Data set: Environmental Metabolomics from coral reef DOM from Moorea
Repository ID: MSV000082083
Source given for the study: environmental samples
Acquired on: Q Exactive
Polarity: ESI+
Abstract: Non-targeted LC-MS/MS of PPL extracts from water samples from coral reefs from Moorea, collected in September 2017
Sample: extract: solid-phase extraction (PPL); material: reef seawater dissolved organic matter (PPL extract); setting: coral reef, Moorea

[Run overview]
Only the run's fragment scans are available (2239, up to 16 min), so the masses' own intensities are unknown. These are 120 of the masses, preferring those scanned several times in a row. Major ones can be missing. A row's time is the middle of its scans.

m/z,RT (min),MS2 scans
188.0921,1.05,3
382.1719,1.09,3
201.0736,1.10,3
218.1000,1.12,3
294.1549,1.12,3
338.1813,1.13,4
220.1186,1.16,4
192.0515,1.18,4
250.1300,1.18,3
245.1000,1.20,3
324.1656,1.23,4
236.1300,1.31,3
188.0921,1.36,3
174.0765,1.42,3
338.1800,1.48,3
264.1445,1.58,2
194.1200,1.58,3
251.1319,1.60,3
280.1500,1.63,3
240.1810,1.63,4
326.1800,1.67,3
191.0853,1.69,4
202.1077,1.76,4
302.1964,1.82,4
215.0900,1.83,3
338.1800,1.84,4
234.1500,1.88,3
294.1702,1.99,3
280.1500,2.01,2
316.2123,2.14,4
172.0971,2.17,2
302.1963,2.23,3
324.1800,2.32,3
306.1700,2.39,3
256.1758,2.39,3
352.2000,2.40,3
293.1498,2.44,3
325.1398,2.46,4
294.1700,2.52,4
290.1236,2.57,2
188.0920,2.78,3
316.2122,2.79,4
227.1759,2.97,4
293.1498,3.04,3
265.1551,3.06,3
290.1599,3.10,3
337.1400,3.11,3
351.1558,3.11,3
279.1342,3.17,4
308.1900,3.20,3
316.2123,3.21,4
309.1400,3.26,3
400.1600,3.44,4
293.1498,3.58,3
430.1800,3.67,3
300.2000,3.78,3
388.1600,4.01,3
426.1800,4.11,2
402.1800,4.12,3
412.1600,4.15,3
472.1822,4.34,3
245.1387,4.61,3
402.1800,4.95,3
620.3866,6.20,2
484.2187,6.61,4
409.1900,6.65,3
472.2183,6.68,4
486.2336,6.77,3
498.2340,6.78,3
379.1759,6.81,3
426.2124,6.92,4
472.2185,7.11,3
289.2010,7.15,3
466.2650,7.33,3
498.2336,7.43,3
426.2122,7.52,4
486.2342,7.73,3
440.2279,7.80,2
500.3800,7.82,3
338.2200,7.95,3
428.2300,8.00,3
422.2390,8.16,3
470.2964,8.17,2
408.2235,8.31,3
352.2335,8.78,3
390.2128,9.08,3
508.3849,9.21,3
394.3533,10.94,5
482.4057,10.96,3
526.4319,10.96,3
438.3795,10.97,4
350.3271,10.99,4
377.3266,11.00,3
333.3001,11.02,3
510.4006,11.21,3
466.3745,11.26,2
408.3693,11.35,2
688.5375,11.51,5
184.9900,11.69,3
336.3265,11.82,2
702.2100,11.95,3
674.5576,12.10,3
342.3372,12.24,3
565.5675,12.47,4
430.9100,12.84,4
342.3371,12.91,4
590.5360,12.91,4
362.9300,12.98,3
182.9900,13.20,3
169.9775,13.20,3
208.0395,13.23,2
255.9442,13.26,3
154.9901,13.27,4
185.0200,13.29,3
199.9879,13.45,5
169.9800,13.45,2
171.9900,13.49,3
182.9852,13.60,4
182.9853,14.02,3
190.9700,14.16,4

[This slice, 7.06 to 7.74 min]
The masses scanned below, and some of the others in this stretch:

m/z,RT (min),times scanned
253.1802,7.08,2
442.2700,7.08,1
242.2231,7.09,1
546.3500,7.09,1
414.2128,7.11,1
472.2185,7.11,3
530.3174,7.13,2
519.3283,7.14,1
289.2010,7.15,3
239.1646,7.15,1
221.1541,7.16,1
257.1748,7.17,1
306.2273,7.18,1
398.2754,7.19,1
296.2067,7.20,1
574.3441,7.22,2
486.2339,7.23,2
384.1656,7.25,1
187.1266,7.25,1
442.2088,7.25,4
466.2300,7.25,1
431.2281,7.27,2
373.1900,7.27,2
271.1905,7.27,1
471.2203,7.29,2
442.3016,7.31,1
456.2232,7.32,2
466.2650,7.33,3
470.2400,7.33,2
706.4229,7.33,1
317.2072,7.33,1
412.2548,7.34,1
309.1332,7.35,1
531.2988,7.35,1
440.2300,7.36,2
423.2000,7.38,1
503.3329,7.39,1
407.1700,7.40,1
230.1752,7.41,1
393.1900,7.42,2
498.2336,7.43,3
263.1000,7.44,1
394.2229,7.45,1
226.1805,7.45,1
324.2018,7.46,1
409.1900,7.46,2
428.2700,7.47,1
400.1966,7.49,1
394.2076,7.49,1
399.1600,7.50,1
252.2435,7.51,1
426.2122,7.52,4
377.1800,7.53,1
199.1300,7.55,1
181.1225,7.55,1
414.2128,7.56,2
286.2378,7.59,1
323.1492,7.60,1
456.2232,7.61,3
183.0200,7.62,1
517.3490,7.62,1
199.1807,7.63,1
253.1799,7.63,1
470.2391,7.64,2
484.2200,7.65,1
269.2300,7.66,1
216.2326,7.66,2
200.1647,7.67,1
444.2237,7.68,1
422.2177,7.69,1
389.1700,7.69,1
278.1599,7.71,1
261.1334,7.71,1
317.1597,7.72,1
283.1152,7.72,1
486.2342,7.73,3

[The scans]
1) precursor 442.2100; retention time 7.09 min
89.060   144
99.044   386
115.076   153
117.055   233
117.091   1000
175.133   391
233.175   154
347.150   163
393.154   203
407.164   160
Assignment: Low-mass fragments fit 117.091 C6H13O2+, 117.055 C5H9O3+, 115.076 C6H11O2+, 99.044 C5H7O2+, 89.060 C4H9O2+. Formula: undetermined. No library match.

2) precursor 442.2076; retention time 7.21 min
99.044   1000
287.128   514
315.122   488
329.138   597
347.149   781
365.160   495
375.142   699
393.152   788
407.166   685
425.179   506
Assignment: The ion is C21H32NO9+.
Annotated peaks:
- m/z 99.044 C5H7O2+
- m/z 315.122 C18H19O5+
- m/z 329.138 C19H21O5+
- m/z 347.149 C19H23O6+
- m/z 365.160 C19H25O7+ loss of C2H7NO2

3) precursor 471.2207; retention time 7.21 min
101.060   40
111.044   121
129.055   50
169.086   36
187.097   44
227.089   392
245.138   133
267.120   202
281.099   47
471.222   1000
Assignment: Ion C21H36NaO10+, likely [M+Na]+ of C21H36O10; structure open.
Annotated peaks:
- m/z 101.060 C5H9O2+
- m/z 111.044 C6H7O2+
- m/z 129.055 C6H9O3+
- m/z 169.086 C9H13O3+
- m/z 187.097 C9H15O4+
- m/z 227.089 C9H16NaO5+
- m/z 245.138 C12H21O5+
- m/z 267.120 C12H20NaO5+
- m/z 281.099 C12H18NaO6+ loss of C9H18O4
- m/z 471.222 C21H36NaO10+ precursor

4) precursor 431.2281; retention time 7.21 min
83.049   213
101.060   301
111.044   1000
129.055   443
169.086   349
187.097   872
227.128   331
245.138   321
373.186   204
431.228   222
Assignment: The ion is C21H35O9+.
Annotated peaks:
- m/z 83.049 C5H7O+
- m/z 101.060 C5H9O2+
- m/z 111.044 C6H7O2+
- m/z 129.055 C6H9O3+
- m/z 169.086 C9H13O3+
- m/z 187.097 C9H15O4+
- m/z 227.128 C12H19O4+
- m/z 245.138 C12H21O5+ loss of C9H14O4
- m/z 373.186 C18H29O8+ loss of C3H6O
- m/z 431.228 C21H35O9+ precursor

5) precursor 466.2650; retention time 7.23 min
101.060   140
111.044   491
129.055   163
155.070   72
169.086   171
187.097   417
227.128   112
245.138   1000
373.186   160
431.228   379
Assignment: Elutes with scan 3, and together they fit one molecule, C21H36O10, as [M+Na]+ there and [M+NH4]+ here. That would make the ion C21H40NO10+.
Annotated peaks:
- m/z 101.060 C5H9O2+
- m/z 111.044 C6H7O2+
- m/z 129.055 C6H9O3+
- m/z 155.070 C8H11O3+
- m/z 169.086 C9H13O3+
- m/z 187.097 C9H15O4+
- m/z 227.128 C12H19O4+
- m/z 245.138 C12H21O5+
- m/z 373.186 C18H29O8+
- m/z 431.228 C21H35O9+ loss of H2O + NH3

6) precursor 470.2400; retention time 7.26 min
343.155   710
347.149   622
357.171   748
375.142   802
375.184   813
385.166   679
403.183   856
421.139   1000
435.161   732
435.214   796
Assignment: The ion is C23H36NO9+.

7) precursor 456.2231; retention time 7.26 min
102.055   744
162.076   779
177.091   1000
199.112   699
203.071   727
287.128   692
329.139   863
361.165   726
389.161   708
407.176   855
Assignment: Tentative composition C22H34NO9+.
Annotated peaks:
- m/z 162.076 C6H12NO4+
- m/z 177.091 C11H13O2+
- m/z 199.112 C14H15O+
- m/z 203.071 C12H11O3+
- m/z 329.139 C19H21O5+
- m/z 361.165 C20H25O6+
- m/z 389.161 C21H25O7+

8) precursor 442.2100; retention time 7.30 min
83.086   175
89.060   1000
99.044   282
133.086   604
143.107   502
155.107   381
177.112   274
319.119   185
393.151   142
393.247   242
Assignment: Low-mass fragments fit 155.107 C9H15O2+, 143.107 C8H15O2+, 133.086 C6H13O3+, 99.044 C5H7O2+, 89.060 C4H9O2+, 83.086 C6H11+. Often a marker: 133.086 (polyethylene glycol unit), 89.060 (polyethylene glycol unit); isomers are possible. Formula: undetermined. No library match.

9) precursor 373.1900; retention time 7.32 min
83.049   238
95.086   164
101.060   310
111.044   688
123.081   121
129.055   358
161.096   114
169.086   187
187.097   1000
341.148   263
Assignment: The ion at 187.097 would be the monomer if this is a proton-bound dimer. Low-mass fragments fit 129.055 C6H9O3+, 123.081 C8H11O+, 111.044 C6H7O2+, 101.060 C5H9O2+, 95.086 C7H11+, 83.049 C5H7O+. Formula: undetermined. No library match.

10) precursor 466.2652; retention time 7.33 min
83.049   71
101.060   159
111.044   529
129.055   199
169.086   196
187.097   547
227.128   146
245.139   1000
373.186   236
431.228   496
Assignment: Comes out with scan 3, and the two masses fit one molecule, C21H36O10, as [M+Na]+ there and [M+NH4]+ here. The ion is then C21H40NO10+.
Annotated peaks:
- m/z 83.049 C5H7O+
- m/z 101.060 C5H9O2+
- m/z 111.044 C6H7O2+
- m/z 129.055 C6H9O3+
- m/z 169.086 C9H13O3+
- m/z 187.097 C9H15O4+
- m/z 227.128 C12H19O4+
- m/z 245.139 C12H21O5+
- m/z 373.186 C18H29O8+
- m/z 431.228 C21H35O9+ loss of H2O + NH3

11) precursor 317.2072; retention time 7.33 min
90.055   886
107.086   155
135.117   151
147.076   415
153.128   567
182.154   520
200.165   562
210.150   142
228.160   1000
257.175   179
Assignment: Ion C15H29N2O5+, likely [M+H]+ of C15H28N2O5; structure open.
Annotated peaks:
- m/z 90.055 C3H8NO2+
- m/z 107.086 C8H11+
- m/z 135.117 C10H15+ loss of C5H14N2O5
- m/z 147.076 C5H11N2O3+ loss of C10H18O2
- m/z 153.128 C10H17O+ loss of C5H12N2O4
- m/z 182.154 C11H20NO+ loss of C4H9NO4
- m/z 200.165 C11H22NO2+ loss of C4H7NO3
- m/z 210.150 C12H20NO2+ loss of C3H9NO3
- m/z 228.160 C12H22NO3+ loss of C3H7NO2
- m/z 257.175 C14H25O4+ loss of CH4N2O
Structure candidates for C15H28N2O5 [M+H]+, most likely first:
- CCCCCCCC(O)CC(=O)NCC(=O)NC(C)C(=O)O (in silico): 0.21
- other: 0.79

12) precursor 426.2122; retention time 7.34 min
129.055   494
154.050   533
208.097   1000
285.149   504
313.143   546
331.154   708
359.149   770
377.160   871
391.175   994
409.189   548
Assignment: The ion is C21H32NO8+.
Annotated peaks:
- m/z 129.055 C6H9O3+
- m/z 154.050 C7H8NO3+
- m/z 208.097 C11H14NO3+
- m/z 285.149 C18H21O3+
- m/z 313.143 C19H21O4+
- m/z 331.154 C19H23O5+
- m/z 359.149 C20H23O6+
- m/z 377.160 C20H25O7+
- m/z 391.175 C21H27O7+ loss of H2O + NH3

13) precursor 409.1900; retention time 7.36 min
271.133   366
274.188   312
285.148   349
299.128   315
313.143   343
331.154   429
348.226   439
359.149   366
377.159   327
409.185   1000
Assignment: Reads as calcium adduct ion (CaC17H36NO5Cl+).

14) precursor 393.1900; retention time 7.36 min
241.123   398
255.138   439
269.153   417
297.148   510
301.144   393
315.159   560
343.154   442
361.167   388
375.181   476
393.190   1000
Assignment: Ion C21H29O7+, likely [M+H]+ of C21H28O7; structure open.
Annotated peaks:
- m/z 241.123 C16H17O2+ loss of C5H12O5
- m/z 255.138 C17H19O2+ loss of C4H10O5
- m/z 269.153 C18H21O2+ loss of C3H8O5
- m/z 297.148 C19H21O3+
- m/z 301.144 C18H21O4+ loss of C3H8O3
- m/z 315.159 C19H23O4+ loss of C2H6O3
- m/z 343.154 C20H23O5+
- m/z 375.181 C21H27O6+ loss of H2O
- m/z 393.190 C21H29O7+ precursor

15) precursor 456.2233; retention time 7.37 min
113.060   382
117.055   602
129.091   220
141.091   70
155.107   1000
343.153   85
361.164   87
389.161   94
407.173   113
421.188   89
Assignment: Ion C22H34NO9+, likely [M+NH4]+ of C22H30O9; structure open.
Annotated peaks:
- m/z 113.060 C6H9O2+
- m/z 117.055 C5H9O3+
- m/z 129.091 C7H13O2+
- m/z 141.091 C8H13O2+
- m/z 155.107 C9H15O2+
- m/z 343.153 C20H23O5+
- m/z 361.164 C20H25O6+
- m/z 389.161 C21H25O7+

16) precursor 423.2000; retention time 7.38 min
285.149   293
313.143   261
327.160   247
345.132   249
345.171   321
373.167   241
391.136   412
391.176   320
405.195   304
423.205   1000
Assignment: Ion C22H31O8+, likely [M+H]+ of C22H30O8; structure open. A better scan would help confirm this.
Annotated peaks:
- m/z 285.149 C18H21O3+ loss of C4H10O5
- m/z 313.143 C19H21O4+
- m/z 327.160 C20H23O4+
- m/z 345.171 C20H25O5+ loss of C2H6O3
- m/z 391.176 C21H27O7+ loss of CH4O
- m/z 423.205 C22H31O8+ precursor

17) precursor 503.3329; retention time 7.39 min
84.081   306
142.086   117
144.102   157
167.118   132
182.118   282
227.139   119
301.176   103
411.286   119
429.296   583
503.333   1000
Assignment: Ion C25H47N2O8+, likely [M+H]+ of C25H46N2O8; structure open. Class: Carboxylic acids and derivatives.
Annotated peaks:
- m/z 84.081 C5H10N+
- m/z 142.086 C7H12NO2+
- m/z 144.102 C7H14NO2+
- m/z 167.118 C9H15N2O+
- m/z 182.118 C10H16NO2+
- m/z 227.139 C11H19N2O3+
- m/z 301.176 C14H25N2O5+
- m/z 411.286 C22H39N2O5+ loss of C3H8O3
- m/z 429.296 C22H41N2O6+ loss of C3H6O2
- m/z 503.333 C25H47N2O8+ precursor

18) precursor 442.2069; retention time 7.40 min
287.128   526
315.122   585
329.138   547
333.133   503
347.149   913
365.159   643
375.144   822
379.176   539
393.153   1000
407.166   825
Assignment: The ion is C21H32NO9+.
Annotated peaks:
- m/z 315.122 C18H19O5+
- m/z 329.138 C19H21O5+
- m/z 333.133 C18H21O6+
- m/z 347.149 C19H23O6+
- m/z 365.159 C19H25O7+ loss of C2H7NO2
- m/z 375.144 C20H23O7+
- m/z 379.176 C20H27O7+ loss of CH5NO2

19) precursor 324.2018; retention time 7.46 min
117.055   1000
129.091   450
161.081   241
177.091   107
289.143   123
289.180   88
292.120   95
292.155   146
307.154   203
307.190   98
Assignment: Ion C14H30NO7+, likely [M+NH4]+ of C14H26O7; structure open.
Annotated peaks:
- m/z 117.055 C5H9O3+
- m/z 129.091 C7H13O2+ loss of C7H17NO5
- m/z 161.081 C7H13O4+ loss of C7H17NO3
- m/z 177.091 C11H13O2+

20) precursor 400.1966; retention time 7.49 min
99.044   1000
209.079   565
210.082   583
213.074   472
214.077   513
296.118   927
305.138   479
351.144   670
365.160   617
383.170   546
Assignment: The ion is C19H30NO8+.
Annotated peaks:
- m/z 99.044 C5H7O2+
- m/z 305.138 C17H21O5+
- m/z 351.144 C18H23O7+
- m/z 365.160 C19H25O7+ loss of H2O + NH3
- m/z 383.170 C19H27O8+ loss of NH3

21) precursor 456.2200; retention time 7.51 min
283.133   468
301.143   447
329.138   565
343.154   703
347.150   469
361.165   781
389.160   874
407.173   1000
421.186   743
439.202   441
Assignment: Formula: undetermined. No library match.

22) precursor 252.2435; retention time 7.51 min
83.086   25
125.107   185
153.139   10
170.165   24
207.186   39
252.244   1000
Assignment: [M+H]+ of C15H29N3; best candidate, uncertain: 2,3-dicyclohexyl-1,1-dimethylguanidine, CN(C)C(=NC1CCCCC1)NC1CCCCC1. Class: Organonitrogen compounds.
Annotated peaks:
- m/z 83.086 C6H11+ loss of C9H19N3
- m/z 125.107 C7H13N2+ loss of C8H17N
- m/z 153.139 C9H17N2+ loss of C6H13N
- m/z 170.165 C9H20N3+ loss of C6H10
- m/z 207.186 C13H23N2+ loss of C2H7N
- m/z 252.244 C15H30N3+ precursor
Structure candidates for C15H29N3 [M+H]+, most likely first:
- 2,3-dicyclohexyl-1,1-dimethylguanidine, CN(C)C(=NC1CCCCC1)NC1CCCCC1: 0.51
- other: 0.49

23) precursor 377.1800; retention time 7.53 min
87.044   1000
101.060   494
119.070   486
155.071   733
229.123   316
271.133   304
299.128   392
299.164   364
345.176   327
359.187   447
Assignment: Ion C17H29O9+, likely [M+H]+ of C17H28O9; structure open. A better scan would help confirm this.
Annotated peaks:
- m/z 87.044 C4H7O2+
- m/z 101.060 C5H9O2+
- m/z 119.070 C5H11O3+
- m/z 155.071 C8H11O3+
- m/z 229.123 C15H17O2+

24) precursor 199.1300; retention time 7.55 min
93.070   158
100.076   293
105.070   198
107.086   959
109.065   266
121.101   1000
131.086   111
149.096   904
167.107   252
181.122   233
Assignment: Formula: undetermined. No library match.

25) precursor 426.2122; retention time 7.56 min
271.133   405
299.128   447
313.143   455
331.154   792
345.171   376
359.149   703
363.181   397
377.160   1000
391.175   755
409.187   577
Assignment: Ion C21H32NO8+, likely [M+NH4]+ of C21H28O8; structure open.
Annotated peaks:
- m/z 299.128 C18H19O4+
- m/z 313.143 C19H21O4+
- m/z 331.154 C19H23O5+
- m/z 345.171 C20H25O5+
- m/z 359.149 C20H23O6+
- m/z 363.181 C20H27O6+ loss of CH5NO2
- m/z 377.160 C20H25O7+
- m/z 391.175 C21H27O7+ loss of H2O + NH3
- m/z 409.187 C21H29O8+ loss of NH3

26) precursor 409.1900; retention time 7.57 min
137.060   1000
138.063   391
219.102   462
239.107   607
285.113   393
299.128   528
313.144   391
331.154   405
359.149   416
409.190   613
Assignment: Reads as calcium adduct ion (CaC18H31N3O5+).

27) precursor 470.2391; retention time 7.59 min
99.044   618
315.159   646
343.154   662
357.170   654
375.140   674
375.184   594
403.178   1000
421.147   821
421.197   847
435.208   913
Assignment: The ion is C23H36NO9+.

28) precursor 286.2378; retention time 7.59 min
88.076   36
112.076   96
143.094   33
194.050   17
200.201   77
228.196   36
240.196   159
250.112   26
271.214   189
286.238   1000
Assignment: Tentative composition C16H32NO3+.
Annotated peaks:
- m/z 88.076 C4H10NO+ loss of C12H22O2
- m/z 112.076 C6H10NO+ loss of C10H22O2
- m/z 200.201 C12H26NO+ loss of C4H6O2
- m/z 228.196 C13H26NO2+ loss of C3H6O
- m/z 240.196 C14H26NO2+ loss of C2H6O
- m/z 286.238 C16H32NO3+ precursor

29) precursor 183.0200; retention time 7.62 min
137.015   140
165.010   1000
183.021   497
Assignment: Ion C9H8ClO2+, likely [M+H]+ of C9H7ClO2; structure open.
Annotated peaks:
- m/z 137.015 C8H6Cl+ loss of CH2O2
- m/z 165.010 C9H6ClO+ loss of H2O
- m/z 183.021 C9H8ClO2+ precursor
Structure candidates for C9H7ClO2 [M+H]+, most likely first:
- 4-chlorocinnamic acid, O=C(O)C=Cc1ccc(Cl)cc1: 0.28
- 3-(2-chlorophenyl)prop-2-enoic acid, O=C(O)C=Cc1ccccc1Cl: 0.06
- 6-chloro-3-methyl-3H-2-benzofuran-1-one, CC1OC(=O)c2cc(Cl)ccc21: 0.04
- 3-(3-chlorophenyl)prop-2-enoic acid, O=C(O)C=Cc1cccc(Cl)c1: 0.03
- other: 0.59

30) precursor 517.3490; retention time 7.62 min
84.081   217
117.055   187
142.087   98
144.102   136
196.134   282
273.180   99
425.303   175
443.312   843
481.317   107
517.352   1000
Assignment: Low-mass fragments fit 144.102 C7H14NO2+, 142.087 C7H12NO2+, 117.055 C5H9O3+, 84.081 C5H10N+. Often a marker: 84.081 (lysine or pipecolate immonium); isomers are possible. Formula: undetermined. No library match.

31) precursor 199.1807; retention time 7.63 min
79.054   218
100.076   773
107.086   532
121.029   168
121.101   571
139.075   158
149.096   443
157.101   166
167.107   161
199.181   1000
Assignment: Ion C11H23N2O+, likely [M+H]+ of C11H22N2O; structure open.
Annotated peaks:
- m/z 79.054 C6H7+
- m/z 100.076 C5H10NO+ loss of C6H13N
- m/z 107.086 C8H11+
- m/z 121.101 C9H13+
- m/z 199.181 C11H23N2O+ precursor

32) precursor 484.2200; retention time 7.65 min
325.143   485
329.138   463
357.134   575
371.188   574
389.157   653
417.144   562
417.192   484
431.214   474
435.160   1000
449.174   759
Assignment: The ion is C23H34NO10+.
Annotated peaks:
- m/z 325.143 C20H21O4+
- m/z 357.134 C20H21O6+
- m/z 431.214 C20H33NO9+•

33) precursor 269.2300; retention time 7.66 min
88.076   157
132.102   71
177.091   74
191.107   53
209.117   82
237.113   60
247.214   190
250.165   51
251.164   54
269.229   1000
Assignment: Low-mass fragments fit 88.076 C4H10NO+. Formula: undetermined. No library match.

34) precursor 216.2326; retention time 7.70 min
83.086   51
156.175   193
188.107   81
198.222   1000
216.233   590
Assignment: Tentatively the lipid SPB 13:0;O (C13H29NO, [M+H]+).
Annotated peaks:
- m/z 83.086 C6H11+
- m/z 156.175 C10H22N+ loss of C3H8O
- m/z 198.222 C13H28N+ loss of H2O
- m/z 216.233 C13H30NO+ precursor

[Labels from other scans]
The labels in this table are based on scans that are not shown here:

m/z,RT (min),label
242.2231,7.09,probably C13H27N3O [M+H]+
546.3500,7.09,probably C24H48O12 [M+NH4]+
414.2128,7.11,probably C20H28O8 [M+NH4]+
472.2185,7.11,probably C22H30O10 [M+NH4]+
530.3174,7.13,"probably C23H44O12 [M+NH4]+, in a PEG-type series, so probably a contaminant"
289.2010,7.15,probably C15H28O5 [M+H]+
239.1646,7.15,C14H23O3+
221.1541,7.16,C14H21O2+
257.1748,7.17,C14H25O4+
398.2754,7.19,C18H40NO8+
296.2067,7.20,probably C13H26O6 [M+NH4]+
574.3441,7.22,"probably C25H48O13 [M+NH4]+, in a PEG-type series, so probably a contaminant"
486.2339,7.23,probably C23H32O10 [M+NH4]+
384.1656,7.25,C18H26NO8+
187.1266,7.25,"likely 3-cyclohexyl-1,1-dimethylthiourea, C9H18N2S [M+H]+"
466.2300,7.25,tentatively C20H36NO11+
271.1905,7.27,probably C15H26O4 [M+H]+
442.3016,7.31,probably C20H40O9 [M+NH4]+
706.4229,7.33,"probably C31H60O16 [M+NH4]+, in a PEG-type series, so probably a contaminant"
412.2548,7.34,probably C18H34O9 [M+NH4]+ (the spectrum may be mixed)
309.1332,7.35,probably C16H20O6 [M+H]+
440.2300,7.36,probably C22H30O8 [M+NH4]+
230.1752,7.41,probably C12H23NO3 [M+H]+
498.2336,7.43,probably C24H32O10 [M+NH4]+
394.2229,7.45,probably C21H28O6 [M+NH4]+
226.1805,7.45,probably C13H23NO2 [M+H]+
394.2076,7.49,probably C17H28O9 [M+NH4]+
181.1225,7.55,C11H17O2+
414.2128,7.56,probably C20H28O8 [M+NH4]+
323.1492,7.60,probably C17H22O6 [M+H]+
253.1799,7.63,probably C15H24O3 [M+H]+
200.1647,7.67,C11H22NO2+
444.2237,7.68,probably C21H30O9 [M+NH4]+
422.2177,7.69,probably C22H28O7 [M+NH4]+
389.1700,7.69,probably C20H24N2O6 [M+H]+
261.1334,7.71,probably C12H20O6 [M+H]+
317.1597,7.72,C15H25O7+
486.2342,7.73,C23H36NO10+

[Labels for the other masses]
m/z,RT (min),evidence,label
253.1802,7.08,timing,probably [M+H-2H2O]+ of the molecule that gives 289.2010 (C15H28O5)
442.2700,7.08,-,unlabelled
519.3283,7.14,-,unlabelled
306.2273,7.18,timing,probably [M+NH4]+ of the molecule that gives 289.2010 (C15H28O5)
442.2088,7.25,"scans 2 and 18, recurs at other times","C21H32NO9+ (perhaps background, or a peak's tail)"
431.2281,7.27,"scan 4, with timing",probably [M+H-H2O]+ of the molecule that gives 466.2650 (C21H36O10)
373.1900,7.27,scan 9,unlabelled
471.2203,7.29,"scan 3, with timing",probably [M+Na]+ of the molecule that gives 466.2650 (C21H36O10)
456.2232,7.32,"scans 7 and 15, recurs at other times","probably C22H30O9 [M+NH4]+ (perhaps background, or a peak's tail)"
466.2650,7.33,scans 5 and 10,probably C21H36O10 [M+NH4]+
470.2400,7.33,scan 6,probably C23H36NO9+
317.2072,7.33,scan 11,probably C15H28N2O5 [M+H]+
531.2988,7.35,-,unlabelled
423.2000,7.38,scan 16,probably C22H30O8 [M+H]+
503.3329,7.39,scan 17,probably C25H46N2O8 [M+H]+
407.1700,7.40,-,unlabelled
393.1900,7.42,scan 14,probably C21H28O7 [M+H]+
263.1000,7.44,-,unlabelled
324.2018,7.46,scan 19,probably C14H26O7 [M+NH4]+
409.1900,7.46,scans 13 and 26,probably a calcium adduct ion
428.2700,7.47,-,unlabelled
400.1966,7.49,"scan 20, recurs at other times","C19H30NO8+ (perhaps background, or a peak's tail)"
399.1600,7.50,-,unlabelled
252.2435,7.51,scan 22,"tentatively 2,3-dicyclohexyl-1,1-dimethylguanidine, C15H29N3 [M+H]+, usually a lab contaminant"
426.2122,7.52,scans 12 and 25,probably C21H28O8 [M+NH4]+
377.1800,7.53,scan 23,probably C17H28O9 [M+H]+
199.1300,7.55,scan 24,unlabelled
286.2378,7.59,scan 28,tentatively C16H32NO3+
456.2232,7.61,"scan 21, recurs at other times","unlabelled (perhaps background, or a peak's tail)"
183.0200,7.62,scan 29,probably C9H7ClO2 [M+H]+
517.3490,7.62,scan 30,unlabelled
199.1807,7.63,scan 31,probably C11H22N2O [M+H]+
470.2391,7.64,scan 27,probably C23H36NO9+
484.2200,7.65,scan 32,C23H34NO10+
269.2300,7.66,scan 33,unlabelled
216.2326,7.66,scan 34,"tentatively SPB 13:0;O, C13H29NO [M+H]+"
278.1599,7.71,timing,probably [M+NH4]+ of the molecule that gives 261.1334 (C12H20O6)
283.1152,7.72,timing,probably [M+Na]+ of the molecule that gives 261.1334 (C12H20O6)

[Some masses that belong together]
- At 7.15 min, 3 masses probably come from one molecule, C15H28O5: 289.2010 [M+H]+, 306.2273 [M+NH4]+ and 253.1802 [M+H-2H2O]+.
- At 7.33 min, 3 masses probably come from one molecule, C21H36O10: 466.2650 [M+NH4]+, 471.2203 [M+Na]+ and 431.2281 [M+H-H2O]+.
- At 7.71 min, 3 masses probably come from one molecule, C12H20O6: 261.1334 [M+H]+, 283.1152 [M+Na]+ and 278.1599 [M+NH4]+.